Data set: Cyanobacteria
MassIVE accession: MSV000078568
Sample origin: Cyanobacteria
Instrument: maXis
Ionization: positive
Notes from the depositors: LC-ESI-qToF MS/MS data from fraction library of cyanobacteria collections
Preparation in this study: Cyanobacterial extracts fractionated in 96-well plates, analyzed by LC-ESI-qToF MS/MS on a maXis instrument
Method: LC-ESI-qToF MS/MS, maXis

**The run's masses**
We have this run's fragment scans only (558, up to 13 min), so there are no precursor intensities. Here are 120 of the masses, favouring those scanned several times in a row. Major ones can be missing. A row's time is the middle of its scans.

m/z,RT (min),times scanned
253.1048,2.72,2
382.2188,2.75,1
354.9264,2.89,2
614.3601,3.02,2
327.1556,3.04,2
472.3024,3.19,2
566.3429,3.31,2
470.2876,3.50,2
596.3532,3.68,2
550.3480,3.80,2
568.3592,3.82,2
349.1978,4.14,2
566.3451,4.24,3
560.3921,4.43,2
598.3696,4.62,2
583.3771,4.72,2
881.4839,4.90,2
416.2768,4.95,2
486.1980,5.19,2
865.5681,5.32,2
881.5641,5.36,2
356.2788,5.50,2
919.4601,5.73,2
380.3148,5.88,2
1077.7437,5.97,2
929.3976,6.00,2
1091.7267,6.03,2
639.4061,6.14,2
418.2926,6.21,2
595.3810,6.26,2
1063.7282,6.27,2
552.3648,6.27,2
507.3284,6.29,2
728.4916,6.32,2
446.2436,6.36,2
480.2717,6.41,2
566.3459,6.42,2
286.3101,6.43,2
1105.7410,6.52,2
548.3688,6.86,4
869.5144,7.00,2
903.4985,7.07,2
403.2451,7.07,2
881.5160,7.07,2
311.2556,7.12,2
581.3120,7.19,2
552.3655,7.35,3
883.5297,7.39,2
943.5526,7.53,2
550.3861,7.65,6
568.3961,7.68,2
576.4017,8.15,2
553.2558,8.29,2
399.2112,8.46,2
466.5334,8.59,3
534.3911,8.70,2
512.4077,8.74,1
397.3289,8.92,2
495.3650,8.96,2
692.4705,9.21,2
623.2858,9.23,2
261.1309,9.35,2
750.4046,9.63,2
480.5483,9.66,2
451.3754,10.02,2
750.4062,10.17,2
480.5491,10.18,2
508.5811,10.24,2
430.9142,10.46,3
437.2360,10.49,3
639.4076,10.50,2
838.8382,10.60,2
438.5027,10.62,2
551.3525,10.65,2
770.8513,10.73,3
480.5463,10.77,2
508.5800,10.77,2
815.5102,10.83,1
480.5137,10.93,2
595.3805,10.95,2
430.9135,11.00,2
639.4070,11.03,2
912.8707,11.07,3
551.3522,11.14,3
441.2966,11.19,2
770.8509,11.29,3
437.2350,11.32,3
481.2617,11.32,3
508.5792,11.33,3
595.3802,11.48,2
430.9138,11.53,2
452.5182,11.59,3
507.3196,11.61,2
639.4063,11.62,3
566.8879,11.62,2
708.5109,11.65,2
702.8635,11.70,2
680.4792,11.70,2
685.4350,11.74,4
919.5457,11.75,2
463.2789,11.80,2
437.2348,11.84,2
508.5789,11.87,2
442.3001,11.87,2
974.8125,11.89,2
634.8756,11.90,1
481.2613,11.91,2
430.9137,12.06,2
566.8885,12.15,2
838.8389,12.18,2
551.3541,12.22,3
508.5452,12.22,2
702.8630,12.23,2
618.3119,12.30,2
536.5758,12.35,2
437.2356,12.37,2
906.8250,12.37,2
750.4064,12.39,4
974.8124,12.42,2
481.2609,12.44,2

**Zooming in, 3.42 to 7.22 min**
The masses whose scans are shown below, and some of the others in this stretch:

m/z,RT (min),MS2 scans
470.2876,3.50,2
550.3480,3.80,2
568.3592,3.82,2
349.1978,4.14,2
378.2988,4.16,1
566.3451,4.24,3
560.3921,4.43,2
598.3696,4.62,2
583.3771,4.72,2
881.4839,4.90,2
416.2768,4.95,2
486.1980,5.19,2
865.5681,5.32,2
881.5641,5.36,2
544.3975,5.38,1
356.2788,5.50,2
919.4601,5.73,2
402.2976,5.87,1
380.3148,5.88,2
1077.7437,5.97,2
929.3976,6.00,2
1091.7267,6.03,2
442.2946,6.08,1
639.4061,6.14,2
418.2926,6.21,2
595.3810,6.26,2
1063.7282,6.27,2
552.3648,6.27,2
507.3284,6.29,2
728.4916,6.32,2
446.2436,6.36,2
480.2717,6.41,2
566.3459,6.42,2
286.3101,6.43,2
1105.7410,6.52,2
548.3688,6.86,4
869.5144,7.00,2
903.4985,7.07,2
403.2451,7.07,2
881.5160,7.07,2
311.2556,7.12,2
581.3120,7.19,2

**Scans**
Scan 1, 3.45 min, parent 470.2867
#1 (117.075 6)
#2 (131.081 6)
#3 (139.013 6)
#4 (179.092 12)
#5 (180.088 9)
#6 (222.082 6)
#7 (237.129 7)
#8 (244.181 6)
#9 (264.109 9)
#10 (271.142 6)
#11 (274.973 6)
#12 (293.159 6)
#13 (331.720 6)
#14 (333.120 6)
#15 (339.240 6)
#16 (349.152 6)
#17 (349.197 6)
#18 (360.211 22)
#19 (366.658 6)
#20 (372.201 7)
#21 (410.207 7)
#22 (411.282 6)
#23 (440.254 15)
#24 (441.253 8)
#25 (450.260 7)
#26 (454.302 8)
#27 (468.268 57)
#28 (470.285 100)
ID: Best ion formula, uncertain: C26H41NNaO5+. This ion alone may not settle the call.
Peaks: m/z 179.092 C7H15O5+; m/z 180.088 C6H14NO5+; m/z 237.129 C17H17O+; m/z 360.211 C19H31NNaO4+; m/z 411.282 C25H40NaO3+ (CHNO2 lost); m/z 470.285 precursor

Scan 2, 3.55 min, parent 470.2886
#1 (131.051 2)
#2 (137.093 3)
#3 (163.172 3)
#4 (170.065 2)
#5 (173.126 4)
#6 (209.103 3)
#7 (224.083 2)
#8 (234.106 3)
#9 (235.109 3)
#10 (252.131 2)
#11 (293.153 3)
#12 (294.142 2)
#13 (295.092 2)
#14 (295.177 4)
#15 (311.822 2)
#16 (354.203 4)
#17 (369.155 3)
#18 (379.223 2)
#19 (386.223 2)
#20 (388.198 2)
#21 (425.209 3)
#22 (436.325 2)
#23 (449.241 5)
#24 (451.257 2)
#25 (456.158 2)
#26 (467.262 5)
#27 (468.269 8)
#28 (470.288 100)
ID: Best ion formula, uncertain: C26H41NNaO5+. This ion alone may not settle the call.

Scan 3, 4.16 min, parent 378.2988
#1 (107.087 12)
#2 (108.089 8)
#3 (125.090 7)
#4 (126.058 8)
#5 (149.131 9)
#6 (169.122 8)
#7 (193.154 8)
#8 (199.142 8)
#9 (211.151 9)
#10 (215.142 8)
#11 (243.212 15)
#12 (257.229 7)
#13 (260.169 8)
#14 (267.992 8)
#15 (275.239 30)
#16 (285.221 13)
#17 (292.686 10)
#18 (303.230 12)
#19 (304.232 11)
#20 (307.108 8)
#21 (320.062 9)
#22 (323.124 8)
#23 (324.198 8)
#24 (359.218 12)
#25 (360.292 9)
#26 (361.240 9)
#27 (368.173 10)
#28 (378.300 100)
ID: Best ion formula, uncertain: C23H40NO3+.

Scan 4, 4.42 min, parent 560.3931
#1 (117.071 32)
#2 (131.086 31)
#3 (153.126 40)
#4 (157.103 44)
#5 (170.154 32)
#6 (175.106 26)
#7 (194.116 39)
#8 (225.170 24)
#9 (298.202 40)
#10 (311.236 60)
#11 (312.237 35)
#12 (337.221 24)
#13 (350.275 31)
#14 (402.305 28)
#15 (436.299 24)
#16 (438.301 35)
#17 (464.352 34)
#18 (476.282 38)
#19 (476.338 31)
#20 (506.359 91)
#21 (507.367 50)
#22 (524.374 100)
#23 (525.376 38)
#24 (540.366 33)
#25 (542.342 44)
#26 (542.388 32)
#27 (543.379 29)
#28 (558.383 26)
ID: Best ion formula, uncertain: C33H54NO6+.
Peaks: m/z 117.071 C9H9+; m/z 131.086 C10H11+; m/z 153.126 C10H17O+; m/z 170.154 C10H20NO+; m/z 194.116 C11H16NO2+; m/z 298.202 C16H28NO4+; m/z 311.236 C22H31O+; m/z 464.352 C31H46NO2+; m/z 476.338 C28H46NO5+ (C5H8O lost); m/z 506.359 C33H48NO3+ (3 H2O lost); m/z 507.367 C30H51O6+ (C3H3N lost); m/z 524.374 C33H50NO4+ (2 H2O lost); m/z 542.388 C33H52NO5+ (H2O lost)

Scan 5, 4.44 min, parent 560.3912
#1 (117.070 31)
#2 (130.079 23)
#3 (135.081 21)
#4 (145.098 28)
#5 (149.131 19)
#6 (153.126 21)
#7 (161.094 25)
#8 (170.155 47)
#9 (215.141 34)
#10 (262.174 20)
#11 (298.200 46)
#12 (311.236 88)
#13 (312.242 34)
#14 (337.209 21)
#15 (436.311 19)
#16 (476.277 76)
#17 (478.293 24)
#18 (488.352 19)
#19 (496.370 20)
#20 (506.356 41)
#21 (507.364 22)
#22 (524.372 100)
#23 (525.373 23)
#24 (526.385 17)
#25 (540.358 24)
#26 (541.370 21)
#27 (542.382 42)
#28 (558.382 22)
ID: Best ion formula, uncertain: C33H54NO6+. This scan alone may not settle the call.
Peaks: m/z 117.070 C9H9+; m/z 135.081 C9H11O+; m/z 149.131 C11H17+; m/z 153.126 C10H17O+; m/z 161.094 C11H13O+; m/z 170.155 C10H20NO+; m/z 215.141 C15H19O+; m/z 298.200 C16H28NO4+; m/z 311.236 C22H31O+; m/z 436.311 C25H42NO5+; m/z 488.352 C33H46NO2+; m/z 507.364 C30H51O6+ (C3H3N lost); m/z 524.372 C33H50NO4+ (2 H2O lost); m/z 542.382 C33H52NO5+ (H2O lost)

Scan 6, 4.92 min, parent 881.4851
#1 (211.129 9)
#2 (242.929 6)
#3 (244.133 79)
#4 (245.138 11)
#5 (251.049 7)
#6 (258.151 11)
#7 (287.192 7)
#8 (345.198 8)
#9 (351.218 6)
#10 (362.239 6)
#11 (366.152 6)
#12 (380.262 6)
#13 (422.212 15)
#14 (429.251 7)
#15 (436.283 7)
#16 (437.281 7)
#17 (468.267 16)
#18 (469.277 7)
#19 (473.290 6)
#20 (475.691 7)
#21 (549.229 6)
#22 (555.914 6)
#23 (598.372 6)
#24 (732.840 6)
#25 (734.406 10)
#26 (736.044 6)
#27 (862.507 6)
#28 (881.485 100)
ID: Best ion formula, uncertain: C46H69N6O9S+.
Ranked candidates for C46H68N6O9S [M+H]+: Carriebowmide, CCCC1NC(=O)C(C)NC(=O)C(CC(C)C)N(C)C(=O)C(Cc2ccccc2)NC(=O)C(CC[S+](C)[O-])NC(=O)C(Cc2ccccc2)N(C)C(=O)C(C(C)C)OC(=O)C1C (0.35); other (0.65)
Peaks: m/z 244.133 C15H18NO2+; m/z 287.192 C13H27N4OS+; m/z 881.485 precursor

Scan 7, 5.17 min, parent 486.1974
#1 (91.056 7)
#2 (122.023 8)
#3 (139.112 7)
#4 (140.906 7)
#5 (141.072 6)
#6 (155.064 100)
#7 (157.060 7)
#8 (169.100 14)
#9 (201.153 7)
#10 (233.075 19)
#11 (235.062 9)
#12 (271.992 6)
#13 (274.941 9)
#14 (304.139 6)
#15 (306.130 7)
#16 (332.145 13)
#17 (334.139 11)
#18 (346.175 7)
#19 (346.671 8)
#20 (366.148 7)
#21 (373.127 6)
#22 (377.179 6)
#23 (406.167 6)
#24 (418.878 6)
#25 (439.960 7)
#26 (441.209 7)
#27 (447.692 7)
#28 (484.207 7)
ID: [M+H]+ of C26H32ClN3O2S; best candidate, uncertain: CC(C)C(=NC(=O)C(C)CCC(=CCl)Cc1ccccc1)C(=O)N1CCCC1c1nccs1.
Ranked candidates for C26H32ClN3O2S [M+H]+: CC(C)C(=NC(=O)C(C)CCC(=CCl)Cc1ccccc1)C(=O)N1CCCC1c1nccs1 (0.54); CC(=CCC(=CCl)Cc1ccccc1)C(=O)NC(C(=O)N1CCCC1c1nccs1)C(C)C (0.20); other (0.26)
Peaks: m/z 91.056 C4H11S+; m/z 122.023 C6H4NO2+; m/z 139.112 C9H15O+; m/z 141.072 C8H13S+; m/z 169.100 C13H13+; m/z 235.062 C12H12ClN2O+; m/z 271.992 C14H7ClNOS+; m/z 304.139 C17H22NO2S+

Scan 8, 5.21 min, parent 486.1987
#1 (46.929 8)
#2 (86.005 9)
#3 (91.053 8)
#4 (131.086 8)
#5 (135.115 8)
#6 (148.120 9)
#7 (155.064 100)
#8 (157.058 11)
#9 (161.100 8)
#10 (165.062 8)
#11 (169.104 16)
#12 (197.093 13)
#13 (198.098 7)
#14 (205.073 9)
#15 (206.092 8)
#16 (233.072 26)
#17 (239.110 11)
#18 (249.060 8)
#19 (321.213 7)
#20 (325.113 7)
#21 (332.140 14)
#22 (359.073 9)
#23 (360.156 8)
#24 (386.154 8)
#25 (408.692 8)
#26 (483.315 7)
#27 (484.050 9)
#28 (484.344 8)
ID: Best structure, with high confidence: CC(C)C(=NC(=O)C(C)CCC(=CCl)Cc1ccccc1)C(=O)N1CCCC1c1nccs1 (C26H32ClN3O2S, [M+H]+). Likely class: Carboxylic acids and derivatives.
Ranked candidates for C26H32ClN3O2S [M+H]+: CC(C)C(=NC(=O)C(C)CCC(=CCl)Cc1ccccc1)C(=O)N1CCCC1c1nccs1 (0.98); other (0.02)
Peaks: m/z 86.005 C3H4NS+; m/z 91.053 C7H7+ benzyl/tropylium; m/z 131.086 C10H11+; m/z 135.115 C10H15+; m/z 155.064 C7H11N2S+ (piece *N1CCCC1c1nccs1); m/z 161.100 C8H17OS+; m/z 169.104 C10H17S+; m/z 198.098 C6H17ClN3O2+; m/z 205.073 C8H14ClN2O2+; m/z 239.110 C13H19O2S+; m/z 360.156 C21H27ClNS+

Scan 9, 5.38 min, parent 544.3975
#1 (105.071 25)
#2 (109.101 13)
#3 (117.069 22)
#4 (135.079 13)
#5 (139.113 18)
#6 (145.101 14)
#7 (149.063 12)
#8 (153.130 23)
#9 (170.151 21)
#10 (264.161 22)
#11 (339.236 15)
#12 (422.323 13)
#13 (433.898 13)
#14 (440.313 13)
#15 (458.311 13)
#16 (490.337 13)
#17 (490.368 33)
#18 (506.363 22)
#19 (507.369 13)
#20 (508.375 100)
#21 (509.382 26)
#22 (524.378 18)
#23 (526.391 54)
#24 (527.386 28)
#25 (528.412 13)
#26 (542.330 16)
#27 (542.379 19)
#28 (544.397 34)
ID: Best ion formula, uncertain: C33H54NO5+.
Ranked candidates for C33H53NO5 [M+H]+: CCCCCCCCCCN=CC12CCC(O)CC1(O)CCC1C2CCC2(C)C(C3=CC(=O)OC3)CCC12O (0.13); other (0.87)
Peaks: m/z 105.071 C8H9+; m/z 109.101 C8H13+; m/z 117.069 C9H9+; m/z 135.079 C9H11O+; m/z 139.113 C9H15O+; m/z 145.101 C11H13+; m/z 264.161 C15H22NO3+; m/z 422.323 C25H44NO4+; m/z 440.313 C28H42NO3+; m/z 490.368 C33H48NO2+ (3 H2O lost); m/z 508.375 C33H50NO3+ (2 H2O lost); m/z 526.391 C33H52NO4+ (H2O lost); m/z 544.397 precursor

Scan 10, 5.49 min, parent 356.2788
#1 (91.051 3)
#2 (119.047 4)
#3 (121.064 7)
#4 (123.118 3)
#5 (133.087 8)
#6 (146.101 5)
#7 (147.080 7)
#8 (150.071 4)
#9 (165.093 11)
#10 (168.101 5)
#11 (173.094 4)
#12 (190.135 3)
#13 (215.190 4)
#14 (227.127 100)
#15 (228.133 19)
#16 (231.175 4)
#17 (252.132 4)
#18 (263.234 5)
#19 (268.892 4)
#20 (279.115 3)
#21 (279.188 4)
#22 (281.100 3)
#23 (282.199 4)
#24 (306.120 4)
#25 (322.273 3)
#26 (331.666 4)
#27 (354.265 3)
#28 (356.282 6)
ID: Likely CC(C)(C)CC(C)(C)c1ccc(OCCOCCOCCO)cc1 (C20H34O4, [M+NH4]+).
Ranked candidates for C20H34O4 [M+NH4]+: CC(C)(C)CC(C)(C)c1ccc(OCCOCCOCCO)cc1 (0.71); other (0.29)
Peaks: m/z 121.064 C8H9O+; m/z 147.080 C10H11O+; m/z 168.101 C9H14NO2+; m/z 227.127 C12H19O4+ (piece *c1ccc(OCCOCCOCCO)cc1); m/z 356.282 precursor

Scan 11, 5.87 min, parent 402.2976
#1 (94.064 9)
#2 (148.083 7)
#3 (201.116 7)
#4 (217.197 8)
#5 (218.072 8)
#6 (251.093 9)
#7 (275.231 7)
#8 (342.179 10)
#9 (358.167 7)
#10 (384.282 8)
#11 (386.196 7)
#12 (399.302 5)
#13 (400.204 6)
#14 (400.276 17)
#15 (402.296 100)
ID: Best ion formula, uncertain: C23H41NNaO3+. This ion alone may not settle the call.

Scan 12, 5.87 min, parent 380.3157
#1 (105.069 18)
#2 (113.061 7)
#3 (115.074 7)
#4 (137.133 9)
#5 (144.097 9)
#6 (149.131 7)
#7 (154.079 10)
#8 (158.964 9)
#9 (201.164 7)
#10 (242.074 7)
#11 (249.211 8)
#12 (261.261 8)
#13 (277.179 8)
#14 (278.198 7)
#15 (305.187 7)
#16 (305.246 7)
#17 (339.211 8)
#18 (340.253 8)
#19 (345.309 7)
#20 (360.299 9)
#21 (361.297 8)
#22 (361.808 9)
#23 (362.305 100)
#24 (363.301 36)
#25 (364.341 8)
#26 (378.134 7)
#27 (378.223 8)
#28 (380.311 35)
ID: Best ion formula, uncertain: C23H42NO3+.
Peaks: m/z 105.069 C8H9+; m/z 113.061 C6H9O2+; m/z 115.074 C6H11O2+; m/z 137.133 C10H17+; m/z 149.131 C11H17+; m/z 201.164 C15H21+; m/z 305.246 C20H33O2+ (C3H9NO lost); m/z 362.305 C23H40NO2+ (H2O lost); m/z 380.311 precursor

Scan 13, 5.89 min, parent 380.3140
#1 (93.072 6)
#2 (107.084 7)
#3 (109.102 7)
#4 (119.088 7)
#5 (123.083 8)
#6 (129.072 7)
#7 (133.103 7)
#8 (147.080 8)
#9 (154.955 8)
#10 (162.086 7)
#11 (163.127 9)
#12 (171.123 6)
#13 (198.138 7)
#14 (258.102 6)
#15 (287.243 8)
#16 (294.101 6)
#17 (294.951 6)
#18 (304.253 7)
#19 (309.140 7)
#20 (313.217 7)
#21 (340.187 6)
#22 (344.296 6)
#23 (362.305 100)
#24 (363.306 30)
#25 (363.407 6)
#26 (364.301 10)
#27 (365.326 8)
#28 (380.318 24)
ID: Best ion formula, uncertain: C23H42NO3+.
Peaks: m/z 107.084 C8H11+; m/z 109.102 C8H13+; m/z 133.103 C10H13+; m/z 147.080 C10H11O+; m/z 344.296 C23H38NO+ (2 H2O lost); m/z 362.305 C23H40NO2+ (H2O lost); m/z 380.318 precursor

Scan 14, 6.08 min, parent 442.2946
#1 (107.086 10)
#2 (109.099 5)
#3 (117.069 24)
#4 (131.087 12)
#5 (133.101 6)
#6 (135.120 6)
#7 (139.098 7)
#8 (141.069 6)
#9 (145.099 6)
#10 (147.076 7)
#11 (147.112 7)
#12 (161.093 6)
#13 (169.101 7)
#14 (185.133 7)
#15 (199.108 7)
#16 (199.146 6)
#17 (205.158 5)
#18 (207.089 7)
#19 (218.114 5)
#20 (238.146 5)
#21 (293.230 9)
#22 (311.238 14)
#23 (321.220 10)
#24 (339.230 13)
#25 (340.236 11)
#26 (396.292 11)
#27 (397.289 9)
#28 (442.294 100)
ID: Best ion formula, uncertain: C27H40NO4+.
Peaks: m/z 107.086 C8H11+; m/z 117.069 C9H9+; m/z 131.087 C10H11+; m/z 133.101 C10H13+; m/z 141.069 C11H9+; m/z 145.099 C11H13+; m/z 169.101 C13H13+; m/z 185.133 C14H17+; m/z 199.146 C15H19+; m/z 205.158 C14H21O+; m/z 238.146 C13H20NO3+; m/z 311.238 C22H31O+; m/z 321.220 C23H29O+; m/z 339.230 C23H31O2+; m/z 396.292 C26H38NO2+ (CH2O2 lost); m/z 442.294 precursor

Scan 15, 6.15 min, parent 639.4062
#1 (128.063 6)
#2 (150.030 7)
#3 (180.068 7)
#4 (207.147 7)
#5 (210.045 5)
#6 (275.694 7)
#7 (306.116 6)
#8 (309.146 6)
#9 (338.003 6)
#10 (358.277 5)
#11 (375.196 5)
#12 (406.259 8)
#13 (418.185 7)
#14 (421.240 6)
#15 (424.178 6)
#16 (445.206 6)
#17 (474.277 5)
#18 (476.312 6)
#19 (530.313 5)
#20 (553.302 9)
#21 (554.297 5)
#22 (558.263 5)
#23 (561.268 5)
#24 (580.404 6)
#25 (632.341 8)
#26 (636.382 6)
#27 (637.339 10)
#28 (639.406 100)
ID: Best ion formula, uncertain: C33H60NaO10+. This ion alone may not settle the call.

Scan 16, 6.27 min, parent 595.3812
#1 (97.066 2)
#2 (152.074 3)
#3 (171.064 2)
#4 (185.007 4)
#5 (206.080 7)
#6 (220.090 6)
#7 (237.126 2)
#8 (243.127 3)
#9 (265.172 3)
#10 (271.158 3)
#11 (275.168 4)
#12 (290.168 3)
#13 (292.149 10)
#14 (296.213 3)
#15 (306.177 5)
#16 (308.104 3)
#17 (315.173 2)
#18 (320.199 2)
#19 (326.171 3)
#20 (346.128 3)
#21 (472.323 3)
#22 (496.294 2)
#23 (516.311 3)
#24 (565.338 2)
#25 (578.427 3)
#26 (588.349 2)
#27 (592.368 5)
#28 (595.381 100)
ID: [M+Na]+ of C31H56O9; best candidate, uncertain: CCCCCCCCCc1ccc(OCCOCCOCCOCCOCCOCCOCCOCCO)cc1. This ion alone may not settle the call.
Peaks: m/z 97.066 C6H9O+; m/z 565.338 C29H50NaO9+ (C2H6 lost); m/z 595.381 precursor

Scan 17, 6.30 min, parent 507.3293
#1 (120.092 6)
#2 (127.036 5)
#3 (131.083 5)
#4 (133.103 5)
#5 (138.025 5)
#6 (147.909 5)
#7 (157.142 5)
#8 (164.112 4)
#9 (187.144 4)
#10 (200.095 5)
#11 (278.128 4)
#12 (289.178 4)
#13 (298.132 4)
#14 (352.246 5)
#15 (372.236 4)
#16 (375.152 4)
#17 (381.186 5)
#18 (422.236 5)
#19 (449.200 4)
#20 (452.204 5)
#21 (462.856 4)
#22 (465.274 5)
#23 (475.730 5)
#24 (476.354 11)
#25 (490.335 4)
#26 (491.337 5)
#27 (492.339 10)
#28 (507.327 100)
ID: Best ion formula, uncertain: C29H47O7+. This scan alone may not settle the call.

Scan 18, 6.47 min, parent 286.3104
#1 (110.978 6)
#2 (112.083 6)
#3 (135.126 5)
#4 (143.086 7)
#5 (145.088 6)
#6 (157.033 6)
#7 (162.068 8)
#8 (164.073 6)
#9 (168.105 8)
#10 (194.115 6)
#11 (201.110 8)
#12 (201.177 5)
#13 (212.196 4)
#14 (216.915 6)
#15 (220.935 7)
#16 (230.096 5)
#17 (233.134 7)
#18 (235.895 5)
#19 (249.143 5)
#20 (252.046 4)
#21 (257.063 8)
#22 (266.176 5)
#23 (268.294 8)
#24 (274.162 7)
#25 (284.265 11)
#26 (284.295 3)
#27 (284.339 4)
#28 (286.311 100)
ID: Best ion formula, uncertain: C18H40NO+. This scan alone may not settle the call.

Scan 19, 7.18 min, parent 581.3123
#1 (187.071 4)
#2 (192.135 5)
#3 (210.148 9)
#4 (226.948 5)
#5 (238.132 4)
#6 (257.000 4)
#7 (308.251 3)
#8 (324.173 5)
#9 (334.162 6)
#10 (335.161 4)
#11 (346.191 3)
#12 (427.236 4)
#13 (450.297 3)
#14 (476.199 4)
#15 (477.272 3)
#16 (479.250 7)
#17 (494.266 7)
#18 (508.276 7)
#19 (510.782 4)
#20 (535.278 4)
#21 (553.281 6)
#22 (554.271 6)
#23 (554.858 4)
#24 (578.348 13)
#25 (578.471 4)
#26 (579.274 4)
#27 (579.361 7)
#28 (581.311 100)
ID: Ion C35H41N4O4+, likely [M+H]+ of C35H40N4O4; structure open. This scan alone may not settle the call.
Peaks: m/z 187.071 C7H11N2O4+; m/z 192.135 C7H18N3O3+; m/z 210.148 C12H20NO2+; m/z 238.132 C15H16N3+; m/z 334.162 C25H20N+; m/z 335.161 C22H23O3+; m/z 346.191 C22H24N3O+; m/z 477.272 C29H37N2O4+; m/z 494.266 C33H36NO3+ (C2H5N3O lost); m/z 553.281 C33H37N4O4+ (C2H4 lost); m/z 581.311 precursor

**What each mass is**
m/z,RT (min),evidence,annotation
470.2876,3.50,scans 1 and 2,tentatively C26H41NNaO5+
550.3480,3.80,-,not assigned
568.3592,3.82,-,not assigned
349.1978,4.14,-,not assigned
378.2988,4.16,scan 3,tentatively C23H40NO3+
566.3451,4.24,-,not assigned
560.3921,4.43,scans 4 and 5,tentatively C33H54NO6+
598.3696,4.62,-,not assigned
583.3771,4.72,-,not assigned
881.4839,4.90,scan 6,tentatively C46H69N6O9S+
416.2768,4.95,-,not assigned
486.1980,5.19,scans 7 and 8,"CC(C)C(=NC(=O)C(C)CCC(=CCl)Cc1ccccc1)C(=O)N1CCCC1c1nccs1, C26H32ClN3O2S [M+H]+"
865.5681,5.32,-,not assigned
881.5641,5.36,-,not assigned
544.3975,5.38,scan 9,tentatively C33H54NO5+
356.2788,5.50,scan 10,"likely CC(C)(C)CC(C)(C)c1ccc(OCCOCCOCCO)cc1, C20H34O4 [M+NH4]+, usually a lab contaminant"
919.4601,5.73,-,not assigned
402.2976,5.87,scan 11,tentatively C23H41NNaO3+
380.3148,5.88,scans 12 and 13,tentatively C23H42NO3+
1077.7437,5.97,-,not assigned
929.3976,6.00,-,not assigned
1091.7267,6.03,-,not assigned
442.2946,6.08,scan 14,tentatively C27H40NO4+
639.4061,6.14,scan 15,tentatively C33H60NaO10+
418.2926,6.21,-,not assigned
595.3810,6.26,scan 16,"tentatively CCCCCCCCCc1ccc(OCCOCCOCCOCCOCCOCCOCCOCCO)cc1, C31H56O9 [M+Na]+, usually a lab contaminant"
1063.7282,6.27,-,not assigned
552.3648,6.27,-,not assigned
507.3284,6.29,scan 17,tentatively C29H47O7+
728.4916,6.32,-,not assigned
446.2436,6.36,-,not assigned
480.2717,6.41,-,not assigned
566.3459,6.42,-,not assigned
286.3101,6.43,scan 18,tentatively C18H40NO+
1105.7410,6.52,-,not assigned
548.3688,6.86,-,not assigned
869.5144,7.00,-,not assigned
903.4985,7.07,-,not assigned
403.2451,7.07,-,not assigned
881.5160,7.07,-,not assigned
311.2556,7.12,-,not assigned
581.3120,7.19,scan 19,probably C35H40N4O4 [M+H]+